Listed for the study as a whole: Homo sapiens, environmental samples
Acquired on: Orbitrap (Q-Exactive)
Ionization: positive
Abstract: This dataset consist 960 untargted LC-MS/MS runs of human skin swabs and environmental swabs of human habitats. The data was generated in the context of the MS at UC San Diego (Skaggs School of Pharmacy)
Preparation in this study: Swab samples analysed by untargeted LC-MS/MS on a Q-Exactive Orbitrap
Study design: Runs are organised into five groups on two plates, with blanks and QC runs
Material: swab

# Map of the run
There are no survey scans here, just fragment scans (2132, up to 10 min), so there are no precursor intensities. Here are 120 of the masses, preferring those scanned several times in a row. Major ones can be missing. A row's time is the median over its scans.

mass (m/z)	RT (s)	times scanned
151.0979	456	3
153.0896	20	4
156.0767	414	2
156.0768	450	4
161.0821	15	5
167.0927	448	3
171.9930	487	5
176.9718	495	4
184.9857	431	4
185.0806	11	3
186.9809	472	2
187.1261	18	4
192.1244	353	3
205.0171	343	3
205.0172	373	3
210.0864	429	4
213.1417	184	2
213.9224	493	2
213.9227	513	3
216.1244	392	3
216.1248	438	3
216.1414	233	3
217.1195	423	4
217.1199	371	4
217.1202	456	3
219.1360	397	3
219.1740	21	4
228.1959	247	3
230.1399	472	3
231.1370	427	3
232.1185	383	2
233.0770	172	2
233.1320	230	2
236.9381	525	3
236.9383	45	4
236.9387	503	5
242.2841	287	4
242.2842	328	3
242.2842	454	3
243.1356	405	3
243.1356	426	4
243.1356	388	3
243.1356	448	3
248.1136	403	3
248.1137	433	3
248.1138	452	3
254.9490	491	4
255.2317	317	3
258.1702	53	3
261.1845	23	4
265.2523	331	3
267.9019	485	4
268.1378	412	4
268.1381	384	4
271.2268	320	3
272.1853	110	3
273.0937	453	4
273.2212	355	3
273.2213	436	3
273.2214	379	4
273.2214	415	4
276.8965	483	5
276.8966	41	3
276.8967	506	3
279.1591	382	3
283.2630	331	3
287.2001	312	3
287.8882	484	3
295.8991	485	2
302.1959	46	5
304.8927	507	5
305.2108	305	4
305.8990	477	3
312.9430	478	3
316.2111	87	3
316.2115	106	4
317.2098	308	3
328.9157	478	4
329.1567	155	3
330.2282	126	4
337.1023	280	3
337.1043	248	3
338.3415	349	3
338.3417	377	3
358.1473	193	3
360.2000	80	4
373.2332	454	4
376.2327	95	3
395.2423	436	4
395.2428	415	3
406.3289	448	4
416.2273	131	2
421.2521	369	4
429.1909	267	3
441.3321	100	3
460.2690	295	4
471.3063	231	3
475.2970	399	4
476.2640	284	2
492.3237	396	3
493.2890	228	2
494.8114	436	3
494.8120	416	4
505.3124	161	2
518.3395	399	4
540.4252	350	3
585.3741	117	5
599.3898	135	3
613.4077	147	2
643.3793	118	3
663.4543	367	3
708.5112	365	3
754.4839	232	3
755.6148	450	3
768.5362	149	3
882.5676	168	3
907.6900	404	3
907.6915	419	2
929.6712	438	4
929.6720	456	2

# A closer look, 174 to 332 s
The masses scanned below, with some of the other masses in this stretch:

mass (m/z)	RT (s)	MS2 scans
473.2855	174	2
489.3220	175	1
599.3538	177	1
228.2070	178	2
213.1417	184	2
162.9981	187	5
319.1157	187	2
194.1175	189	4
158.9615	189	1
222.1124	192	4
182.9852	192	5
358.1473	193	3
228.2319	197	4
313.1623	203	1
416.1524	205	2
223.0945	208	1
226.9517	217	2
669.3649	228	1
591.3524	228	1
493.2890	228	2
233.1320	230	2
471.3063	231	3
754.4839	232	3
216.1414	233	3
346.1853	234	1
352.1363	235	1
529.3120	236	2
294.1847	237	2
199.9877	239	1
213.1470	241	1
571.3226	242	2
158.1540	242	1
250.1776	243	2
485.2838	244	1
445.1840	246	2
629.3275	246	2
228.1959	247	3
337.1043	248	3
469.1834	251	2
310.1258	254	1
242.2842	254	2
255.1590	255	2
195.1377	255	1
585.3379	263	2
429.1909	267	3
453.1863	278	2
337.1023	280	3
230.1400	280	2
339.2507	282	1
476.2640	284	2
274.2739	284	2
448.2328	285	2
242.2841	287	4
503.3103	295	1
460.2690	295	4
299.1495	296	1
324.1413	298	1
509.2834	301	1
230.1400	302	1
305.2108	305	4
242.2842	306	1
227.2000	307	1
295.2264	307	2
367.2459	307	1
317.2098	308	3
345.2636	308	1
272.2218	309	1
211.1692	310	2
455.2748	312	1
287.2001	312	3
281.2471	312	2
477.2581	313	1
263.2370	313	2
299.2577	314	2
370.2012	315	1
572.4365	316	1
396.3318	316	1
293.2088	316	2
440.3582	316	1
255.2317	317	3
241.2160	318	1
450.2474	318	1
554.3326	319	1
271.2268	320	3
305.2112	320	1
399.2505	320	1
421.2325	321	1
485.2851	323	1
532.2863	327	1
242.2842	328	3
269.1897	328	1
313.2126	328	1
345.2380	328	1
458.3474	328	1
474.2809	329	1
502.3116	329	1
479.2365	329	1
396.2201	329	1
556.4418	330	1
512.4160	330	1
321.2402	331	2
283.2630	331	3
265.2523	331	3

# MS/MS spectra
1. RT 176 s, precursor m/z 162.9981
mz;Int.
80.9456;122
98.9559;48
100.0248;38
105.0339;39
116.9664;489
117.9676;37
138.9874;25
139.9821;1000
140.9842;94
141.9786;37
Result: Likely inorganic or metal-containing ion.

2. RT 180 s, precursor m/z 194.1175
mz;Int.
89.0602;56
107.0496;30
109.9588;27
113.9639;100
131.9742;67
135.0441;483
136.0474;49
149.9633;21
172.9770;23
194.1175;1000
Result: Tentative composition C11H16NO2+.
Chance of each structure for C11H16NO2 [M]+:
(4-carboxyphenyl)methyl-trimethylazanium, C[N+](C)(C)Cc1ccc(C(=O)O)cc1: 0.12
other: 0.88
Annotated peaks:
107.0496: C7H7O+ loss of C4H9NO
135.0441: C8H7O2+ loss of C3H9N
194.1175: precursor

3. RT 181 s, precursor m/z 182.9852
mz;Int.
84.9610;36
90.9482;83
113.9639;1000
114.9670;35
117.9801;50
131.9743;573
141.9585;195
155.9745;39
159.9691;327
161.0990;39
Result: Likely inorganic or metal-containing ion.

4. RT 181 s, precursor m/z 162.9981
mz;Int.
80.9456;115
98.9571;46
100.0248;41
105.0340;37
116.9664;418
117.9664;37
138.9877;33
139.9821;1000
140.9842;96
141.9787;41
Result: Likely inorganic or metal-containing ion.

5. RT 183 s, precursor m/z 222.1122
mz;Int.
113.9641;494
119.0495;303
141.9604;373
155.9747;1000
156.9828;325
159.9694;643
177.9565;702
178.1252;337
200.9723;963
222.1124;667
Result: The ion is C12H16NO3+. A better scan would help confirm this. Much of the strong signal is not assigned to this ion.

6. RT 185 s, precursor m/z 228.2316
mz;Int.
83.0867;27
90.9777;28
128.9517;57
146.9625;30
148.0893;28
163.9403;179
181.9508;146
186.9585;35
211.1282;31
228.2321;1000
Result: Likely inorganic or metal-containing ion.

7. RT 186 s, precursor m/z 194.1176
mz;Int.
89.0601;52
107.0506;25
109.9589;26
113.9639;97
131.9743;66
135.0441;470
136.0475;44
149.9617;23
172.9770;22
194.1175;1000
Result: The ion is C11H16NO2+. A better scan would help confirm this.
Annotated peaks:
135.0441: C8H7O2+ loss of C3H9N
194.1175: precursor

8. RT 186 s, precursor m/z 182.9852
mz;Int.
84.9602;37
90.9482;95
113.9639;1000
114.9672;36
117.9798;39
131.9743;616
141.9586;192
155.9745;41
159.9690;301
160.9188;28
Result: Likely inorganic or metal-containing ion.

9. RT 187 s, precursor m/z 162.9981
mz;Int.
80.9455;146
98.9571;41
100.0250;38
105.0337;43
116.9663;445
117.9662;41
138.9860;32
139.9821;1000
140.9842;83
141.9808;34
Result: Likely inorganic or metal-containing ion.

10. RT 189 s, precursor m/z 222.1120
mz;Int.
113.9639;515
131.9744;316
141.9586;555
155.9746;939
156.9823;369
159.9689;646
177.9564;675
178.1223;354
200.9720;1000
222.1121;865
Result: The ion is C12H16NO3+. A better scan would help confirm this. Much of the strong signal is not assigned to this ion.

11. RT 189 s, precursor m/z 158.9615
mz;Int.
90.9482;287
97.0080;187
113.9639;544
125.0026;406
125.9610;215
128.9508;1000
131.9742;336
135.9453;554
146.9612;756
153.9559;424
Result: Likely salt cluster ion.

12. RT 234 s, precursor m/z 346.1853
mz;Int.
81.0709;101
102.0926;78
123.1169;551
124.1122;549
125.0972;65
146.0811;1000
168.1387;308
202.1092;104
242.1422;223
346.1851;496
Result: Ranked ion formulas (unconfirmed): C16H28NO7+, score 0.65. Assuming C16H28NO7+: assigned ions: 168.1387 C10H18NO+, 125.0972 C8H13O+, 123.1169 C9H15+, 81.0709 C6H9+. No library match.

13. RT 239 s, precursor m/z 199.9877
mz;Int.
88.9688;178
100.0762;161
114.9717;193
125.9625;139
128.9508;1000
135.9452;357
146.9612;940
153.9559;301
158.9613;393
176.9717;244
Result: Likely inorganic or metal-containing ion.

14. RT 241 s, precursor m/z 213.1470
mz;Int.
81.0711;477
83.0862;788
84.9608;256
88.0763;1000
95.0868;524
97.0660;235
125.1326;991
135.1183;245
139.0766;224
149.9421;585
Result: Fragments with one fitting formula: 125.1326 C9H17+. No confident formula. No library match.

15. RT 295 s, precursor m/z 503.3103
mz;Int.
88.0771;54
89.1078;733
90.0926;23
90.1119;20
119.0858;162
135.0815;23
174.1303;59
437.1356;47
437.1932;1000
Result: Fragments with one fitting formula: 119.0858 C9H11+, 89.1078 C4H13N2+. No confident formula. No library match.

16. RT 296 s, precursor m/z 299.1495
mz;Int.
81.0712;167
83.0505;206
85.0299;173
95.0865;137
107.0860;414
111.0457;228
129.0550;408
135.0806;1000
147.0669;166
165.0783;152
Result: Tentative composition C15H23O6+. This ion alone may not settle the call.
Annotated peaks:
95.0865: C7H11+
107.0860: C8H11+
129.0550: C6H9O3+
135.0806: C9H11O+

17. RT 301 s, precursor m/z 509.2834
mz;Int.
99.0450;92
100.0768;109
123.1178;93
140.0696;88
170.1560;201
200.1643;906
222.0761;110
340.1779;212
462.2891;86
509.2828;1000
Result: Fragments with one fitting formula: 123.1178 C9H15+, 99.0450 C5H7O2+. No confident formula. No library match.

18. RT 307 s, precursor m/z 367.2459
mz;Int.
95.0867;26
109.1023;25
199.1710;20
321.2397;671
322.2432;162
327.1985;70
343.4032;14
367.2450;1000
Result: [M+Na]+ of C19H36O5; probably bempedoic acid, CC(C)(CCCCCC(O)CCCCCC(C)(C)C(=O)O)C(=O)O or a near isomer.
Annotated peaks:
321.2397: C18H34NaO3+ loss of CH2O2
367.2450: precursor

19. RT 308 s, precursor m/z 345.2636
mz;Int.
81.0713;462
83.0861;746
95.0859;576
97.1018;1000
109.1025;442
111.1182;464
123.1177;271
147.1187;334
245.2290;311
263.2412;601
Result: Comes out with scan 18, and together they fit one molecule, C19H36O5, as [M+Na]+ there and [M+H]+ here. The ion is then C19H37O5+.
Chance of each structure for C19H36O5 [M+H]+:
bempedoic acid, CC(C)(CCCCCC(O)CCCCCC(C)(C)C(=O)O)C(=O)O: 0.49
other: 0.51
Annotated peaks:
83.0861: C6H11+
95.0859: C7H11+
97.1018: C7H13+
109.1025: C8H13+
123.1177: C9H15+

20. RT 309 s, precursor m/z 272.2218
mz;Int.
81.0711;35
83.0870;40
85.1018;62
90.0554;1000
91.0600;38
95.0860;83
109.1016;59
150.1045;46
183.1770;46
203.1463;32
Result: Level 2: C15H29NO3 | [M+H]+ | CCCCCCCCCCCC(=O)NC(C)C(=O)O Could also be N-Dodecanoyl-N-methylglycine.
Annotated peaks:
81.0711: C6H9+
85.1018: C6H13+
90.0554: C3H8NO2+
95.0860: C7H11+
109.1016: C8H13+

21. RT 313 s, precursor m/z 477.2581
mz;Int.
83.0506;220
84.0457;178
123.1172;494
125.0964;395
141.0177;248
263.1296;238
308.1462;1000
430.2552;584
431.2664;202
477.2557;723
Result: Fragments with one fitting formula: 125.0964 C8H13O+, 123.1172 C9H15+. No confident formula. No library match.

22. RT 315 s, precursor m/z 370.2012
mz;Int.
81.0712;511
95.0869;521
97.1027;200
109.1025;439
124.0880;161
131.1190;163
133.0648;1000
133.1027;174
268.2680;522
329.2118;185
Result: Tentative composition C22H28NO4+. This ion alone may not settle the call.

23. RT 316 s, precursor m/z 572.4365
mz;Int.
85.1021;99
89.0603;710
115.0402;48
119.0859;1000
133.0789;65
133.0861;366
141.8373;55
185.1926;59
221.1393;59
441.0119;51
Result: C28H62NO10+; most likely C28H58O10 as [M+NH4]+. No structure assigned.
Chance of each structure for C28H58O10 [M+NH4]+:
CCCCCCCCCCOCCOCCOCCOCCOCCOCCOCCOCCOCCO: 0.29
other: 0.71
Annotated peaks:
85.1021: C6H13+
89.0603: C4H9O2+
115.0402: C5H7O3+
119.0859: C9H11+
133.0861: C6H13O3+
221.1393: C10H21O5+

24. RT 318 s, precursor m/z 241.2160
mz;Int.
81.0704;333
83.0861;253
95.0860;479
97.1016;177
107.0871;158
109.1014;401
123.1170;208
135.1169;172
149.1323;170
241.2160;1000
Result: The ion is C15H29O2+. This ion alone may not settle the call.
Annotated peaks:
81.0704: C6H9+
83.0861: C6H11+
95.0860: C7H11+
97.1016: C7H13+
109.1014: C8H13+
123.1170: C9H15+
241.2160: precursor

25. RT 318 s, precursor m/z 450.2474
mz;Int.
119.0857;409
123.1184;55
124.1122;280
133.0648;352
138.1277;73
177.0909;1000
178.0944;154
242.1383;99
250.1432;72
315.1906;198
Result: Fragments with one fitting formula: 138.1277 C9H16N+, 124.1122 C8H14N+, 119.0857 C9H11+. No confident formula. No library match.

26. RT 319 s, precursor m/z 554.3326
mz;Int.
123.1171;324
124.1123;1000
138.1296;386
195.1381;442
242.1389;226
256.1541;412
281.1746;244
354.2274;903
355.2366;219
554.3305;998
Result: Fragments with one fitting formula: 124.1123 C8H14N+, 123.1171 C9H15+. No confident formula. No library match.

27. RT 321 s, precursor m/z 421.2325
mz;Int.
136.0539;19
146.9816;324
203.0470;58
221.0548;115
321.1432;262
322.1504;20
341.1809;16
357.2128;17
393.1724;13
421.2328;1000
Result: Tri(butoxyethyl)phosphate, C18H39O7P, [M+Na]+, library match (level 2). SMILES CCCCOCCOP(=O)(OCCOCCCC)OCCOCCCC. Compound class: Organic acids and derivatives > Organic phosphoric acids and derivatives.
Annotated peaks:
146.9816: C2H5NaO4P+
221.0548: C6H15NaO5P+
421.2328: precursor

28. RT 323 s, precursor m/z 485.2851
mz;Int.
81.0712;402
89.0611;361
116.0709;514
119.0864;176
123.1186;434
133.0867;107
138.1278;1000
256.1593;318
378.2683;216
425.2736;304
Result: Fragments with one fitting formula: 138.1278 C9H16N+, 133.0867 C6H13O3+, 119.0864 C9H11+, 116.0709 C5H10NO2+. No confident formula. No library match.

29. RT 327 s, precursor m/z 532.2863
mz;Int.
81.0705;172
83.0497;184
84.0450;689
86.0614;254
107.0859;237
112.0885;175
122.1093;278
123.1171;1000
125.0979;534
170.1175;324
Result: Fragments with one fitting formula: 123.1171 C9H15+, 107.0859 C8H11+, 84.0450 C4H6NO+, 83.0497 C5H7O+, 81.0705 C6H9+. Commonly read as 84.0450 (glutamate or glutamine fragment), though other structures fit. No confident formula. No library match.

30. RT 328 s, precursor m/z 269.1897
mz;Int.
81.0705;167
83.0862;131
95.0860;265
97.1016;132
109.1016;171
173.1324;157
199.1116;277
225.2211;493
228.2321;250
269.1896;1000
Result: Tentative composition C19H25O+. A better scan would help confirm this.
Annotated peaks:
81.0705: C6H9+
83.0862: C6H11+
95.0860: C7H11+
97.1016: C7H13+
109.1016: C8H13+
173.1324: C13H17+ loss of C6H8O
199.1116: C14H15O+ loss of C5H10
269.1896: precursor

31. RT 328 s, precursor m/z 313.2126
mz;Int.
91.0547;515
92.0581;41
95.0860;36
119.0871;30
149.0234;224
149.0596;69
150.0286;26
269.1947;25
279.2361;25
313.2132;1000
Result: Tentative composition C19H30NaO2+. This ion alone may not settle the call.
Annotated peaks:
91.0547: C7H7+
95.0860: C7H11+
149.0596: C9H9O2+
313.2132: precursor

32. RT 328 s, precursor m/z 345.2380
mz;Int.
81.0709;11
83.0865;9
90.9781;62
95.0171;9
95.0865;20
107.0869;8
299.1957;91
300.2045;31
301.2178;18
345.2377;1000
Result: Fragments with one fitting formula: 95.0865 C7H11+, 83.0865 C6H11+. No confident formula. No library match.

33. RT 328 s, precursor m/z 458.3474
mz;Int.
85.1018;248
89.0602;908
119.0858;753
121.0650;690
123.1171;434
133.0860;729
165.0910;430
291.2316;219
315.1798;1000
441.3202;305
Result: The ion is C25H48NO6+. Likely class: Benzene and substituted derivatives.
Annotated peaks:
85.1018: C6H13+
119.0858: C9H11+
121.0650: C8H9O+
123.1171: C9H15+
165.0910: C10H13O2+

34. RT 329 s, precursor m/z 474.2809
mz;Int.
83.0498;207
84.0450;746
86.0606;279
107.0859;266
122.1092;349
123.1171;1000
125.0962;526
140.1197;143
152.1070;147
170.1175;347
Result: C22H40N3O8+; most likely C22H36N2O8 as [M+NH4]+. No structure assigned. This ion alone may not settle the call.
Annotated peaks:
83.0498: C5H7O+
84.0450: C4H6NO+
86.0606: C4H8NO+
107.0859: C8H11+
123.1171: C9H15+
125.0962: C8H13O+
152.1070: C9H14NO+
170.1175: C9H16NO2+

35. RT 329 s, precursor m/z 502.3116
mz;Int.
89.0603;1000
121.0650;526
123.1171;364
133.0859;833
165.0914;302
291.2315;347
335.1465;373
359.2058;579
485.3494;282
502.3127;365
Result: Fragments with one fitting formula: 123.1171 C9H15+, 121.0650 C8H9O+, 89.0603 C4H9O2+. Commonly read as 89.0603 (polyethylene glycol unit), though other structures fit. No confident formula. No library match.

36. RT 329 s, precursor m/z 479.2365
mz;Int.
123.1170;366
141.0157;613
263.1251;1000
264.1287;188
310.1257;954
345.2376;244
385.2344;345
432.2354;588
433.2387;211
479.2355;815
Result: Comes out with scan 34, and together they fit one molecule, C22H36N2O8, as [M+NH4]+ there and [M+Na]+ here. The ion is then C22H36N2NaO8+.
Annotated peaks:
123.1170: C9H15+
141.0157: C4H6NaO4+
385.2344: C19H33N2O6+ loss of C3H3NaO2
479.2355: precursor

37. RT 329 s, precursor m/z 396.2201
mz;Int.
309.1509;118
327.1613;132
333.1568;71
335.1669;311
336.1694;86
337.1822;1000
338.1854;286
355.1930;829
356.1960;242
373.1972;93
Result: No confident formula. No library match.

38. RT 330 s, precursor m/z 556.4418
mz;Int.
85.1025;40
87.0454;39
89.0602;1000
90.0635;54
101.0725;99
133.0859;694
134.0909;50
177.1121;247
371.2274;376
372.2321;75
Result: [M+NH4]+ of C28H58O9; probably Octaethylene glycol monododecyl ether, CCCCCCCCCCCCOCCOCCOCCOCCOCCOCCOCCOCCO or a near isomer. Likely class: Organooxygen compounds.
Annotated peaks:
89.0602: C4H9O2+
133.0859: C6H13O3+
177.1121: C8H17O4+
371.2274: C16H35O9+

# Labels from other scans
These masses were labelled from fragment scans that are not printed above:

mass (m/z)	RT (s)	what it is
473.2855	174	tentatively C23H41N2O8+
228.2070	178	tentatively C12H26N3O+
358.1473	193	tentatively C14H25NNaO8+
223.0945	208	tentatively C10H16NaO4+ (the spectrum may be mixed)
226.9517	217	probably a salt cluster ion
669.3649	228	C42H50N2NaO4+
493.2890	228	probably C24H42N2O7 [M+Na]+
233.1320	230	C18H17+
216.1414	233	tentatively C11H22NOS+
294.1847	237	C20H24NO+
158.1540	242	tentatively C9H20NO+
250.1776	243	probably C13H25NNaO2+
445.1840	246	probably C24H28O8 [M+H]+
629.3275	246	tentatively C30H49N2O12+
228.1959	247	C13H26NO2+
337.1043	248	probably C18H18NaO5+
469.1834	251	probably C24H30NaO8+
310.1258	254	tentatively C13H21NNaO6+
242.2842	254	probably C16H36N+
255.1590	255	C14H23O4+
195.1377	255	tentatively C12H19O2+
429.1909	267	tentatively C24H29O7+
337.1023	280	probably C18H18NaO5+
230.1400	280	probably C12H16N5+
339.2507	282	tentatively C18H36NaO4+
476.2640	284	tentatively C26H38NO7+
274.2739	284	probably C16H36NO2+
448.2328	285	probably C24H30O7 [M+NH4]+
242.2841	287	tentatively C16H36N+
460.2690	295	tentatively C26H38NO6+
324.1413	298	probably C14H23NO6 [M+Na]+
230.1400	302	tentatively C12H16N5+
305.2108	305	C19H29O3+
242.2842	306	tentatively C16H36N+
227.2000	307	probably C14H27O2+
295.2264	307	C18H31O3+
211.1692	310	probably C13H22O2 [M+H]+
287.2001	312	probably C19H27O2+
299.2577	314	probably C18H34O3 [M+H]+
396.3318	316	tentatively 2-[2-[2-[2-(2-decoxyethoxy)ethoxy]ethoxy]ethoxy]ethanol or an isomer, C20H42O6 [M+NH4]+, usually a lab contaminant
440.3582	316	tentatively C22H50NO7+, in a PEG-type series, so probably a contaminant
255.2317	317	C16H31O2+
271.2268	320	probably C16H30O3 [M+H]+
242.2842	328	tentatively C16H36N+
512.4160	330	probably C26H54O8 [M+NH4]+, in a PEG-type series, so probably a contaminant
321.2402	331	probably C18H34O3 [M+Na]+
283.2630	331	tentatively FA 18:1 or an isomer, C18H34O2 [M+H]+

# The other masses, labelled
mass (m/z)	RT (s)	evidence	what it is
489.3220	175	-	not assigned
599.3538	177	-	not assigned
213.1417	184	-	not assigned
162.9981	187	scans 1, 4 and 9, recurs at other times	probably an inorganic or metal-containing ion (perhaps background, or a peak's tail)
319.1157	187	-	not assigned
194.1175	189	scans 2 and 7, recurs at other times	tentatively C11H16NO2+ (perhaps background, or a peak's tail)
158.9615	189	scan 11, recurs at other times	probably a salt cluster ion (perhaps background, or a peak's tail)
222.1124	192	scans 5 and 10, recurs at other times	probably C12H16NO3+ (the spectrum may be mixed) (perhaps background, or a peak's tail)
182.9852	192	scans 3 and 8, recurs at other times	probably an inorganic or metal-containing ion (perhaps background, or a peak's tail)
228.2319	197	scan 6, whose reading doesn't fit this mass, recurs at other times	not assigned (perhaps background, or a peak's tail)
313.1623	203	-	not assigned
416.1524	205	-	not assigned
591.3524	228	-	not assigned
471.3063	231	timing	probably [M+H]+ of the molecule that gives 493.2890 (C24H42N2O7)
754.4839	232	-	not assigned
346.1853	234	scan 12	not assigned
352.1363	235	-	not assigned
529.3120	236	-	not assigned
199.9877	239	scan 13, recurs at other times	probably an inorganic or metal-containing ion (perhaps background, or a peak's tail)
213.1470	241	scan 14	not assigned
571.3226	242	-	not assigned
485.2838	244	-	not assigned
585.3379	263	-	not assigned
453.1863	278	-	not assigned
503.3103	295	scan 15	not assigned
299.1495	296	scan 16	tentatively C15H23O6+
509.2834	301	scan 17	not assigned
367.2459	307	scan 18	likely bempedoic acid or an isomer, C19H36O5 [M+Na]+
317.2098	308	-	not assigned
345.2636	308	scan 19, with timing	probably [M+H]+ of the molecule that gives 367.2459 (likely bempedoic acid or an isomer)
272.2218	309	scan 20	putatively CCCCCCCCCCCC(=O)NC(C)C(=O)O or an isomer, C15H29NO3 [M+H]+
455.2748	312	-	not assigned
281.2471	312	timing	probably [M+H-H2O]+ of the molecule that gives 299.2577 (C18H34O3)
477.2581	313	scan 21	not assigned
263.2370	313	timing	probably [M+H-2H2O]+ of the molecule that gives 299.2577 (C18H34O3)
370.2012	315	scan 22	tentatively C22H28NO4+
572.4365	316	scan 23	probably C28H58O10 [M+NH4]+, in a PEG-type series, so probably a contaminant
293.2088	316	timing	probably [M+Na]+ of the molecule that gives 271.2268 (C16H30O3)
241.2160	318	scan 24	probably C15H29O2+
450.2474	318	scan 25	not assigned
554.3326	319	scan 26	not assigned
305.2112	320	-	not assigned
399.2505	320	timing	probably [M+H]+ of the molecule that gives 421.2325 (putatively Tri(butoxyethyl)phosphate), usually a lab contaminant
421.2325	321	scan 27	putatively Tri(butoxyethyl)phosphate, C18H39O7P [M+Na]+, usually a lab contaminant
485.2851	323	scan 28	not assigned
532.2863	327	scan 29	not assigned
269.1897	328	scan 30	tentatively C19H25O+
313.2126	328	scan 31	tentatively C19H30NaO2+
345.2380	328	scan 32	not assigned
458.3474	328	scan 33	C25H48NO6+
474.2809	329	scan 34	probably C22H36N2O8 [M+NH4]+
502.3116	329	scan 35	not assigned
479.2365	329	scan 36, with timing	probably [M+Na]+ of the molecule that gives 474.2809 (C22H36N2O8)
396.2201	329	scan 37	not assigned
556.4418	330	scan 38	likely Octaethylene glycol monododecyl ether or an isomer, C28H58O9 [M+NH4]+, usually a lab contaminant
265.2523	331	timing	probably [M+H-H2O]+ of the molecule that gives 283.2630 (tentatively FA 18:1 or an isomer)

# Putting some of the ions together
- At 228 s, 2 masses probably come from one molecule, C24H42N2O7: 493.2890 [M+Na]+ and 471.3063 [M+H]+.
- At 307 s, 2 masses probably come from one molecule, likely bempedoic acid or an isomer (C19H36O5): 367.2459 [M+Na]+ and 345.2636 [M+H]+.
- At 314 s, 3 masses probably come from one molecule, C18H34O3: 299.2577 [M+H]+, 281.2471 [M+H-H2O]+ and 263.2370 [M+H-2H2O]+.
- At 320 s, 2 masses probably come from one molecule, C16H30O3: 271.2268 [M+H]+ and 293.2088 [M+Na]+.
- At 321 s, 2 masses probably come from one molecule, putatively Tri(butoxyethyl)phosphate (C18H39O7P), usually a lab contaminant: 421.2325 [M+Na]+ and 399.2505 [M+H]+.
- At 329 s, 2 masses probably come from one molecule, C22H36N2O8: 474.2809 [M+NH4]+ and 479.2365 [M+Na]+.
- At 331 s, 2 masses probably come from one molecule, tentatively FA 18:1 or an isomer (C18H34O2): 283.2630 [M+H]+ and 265.2523 [M+H-H2O]+.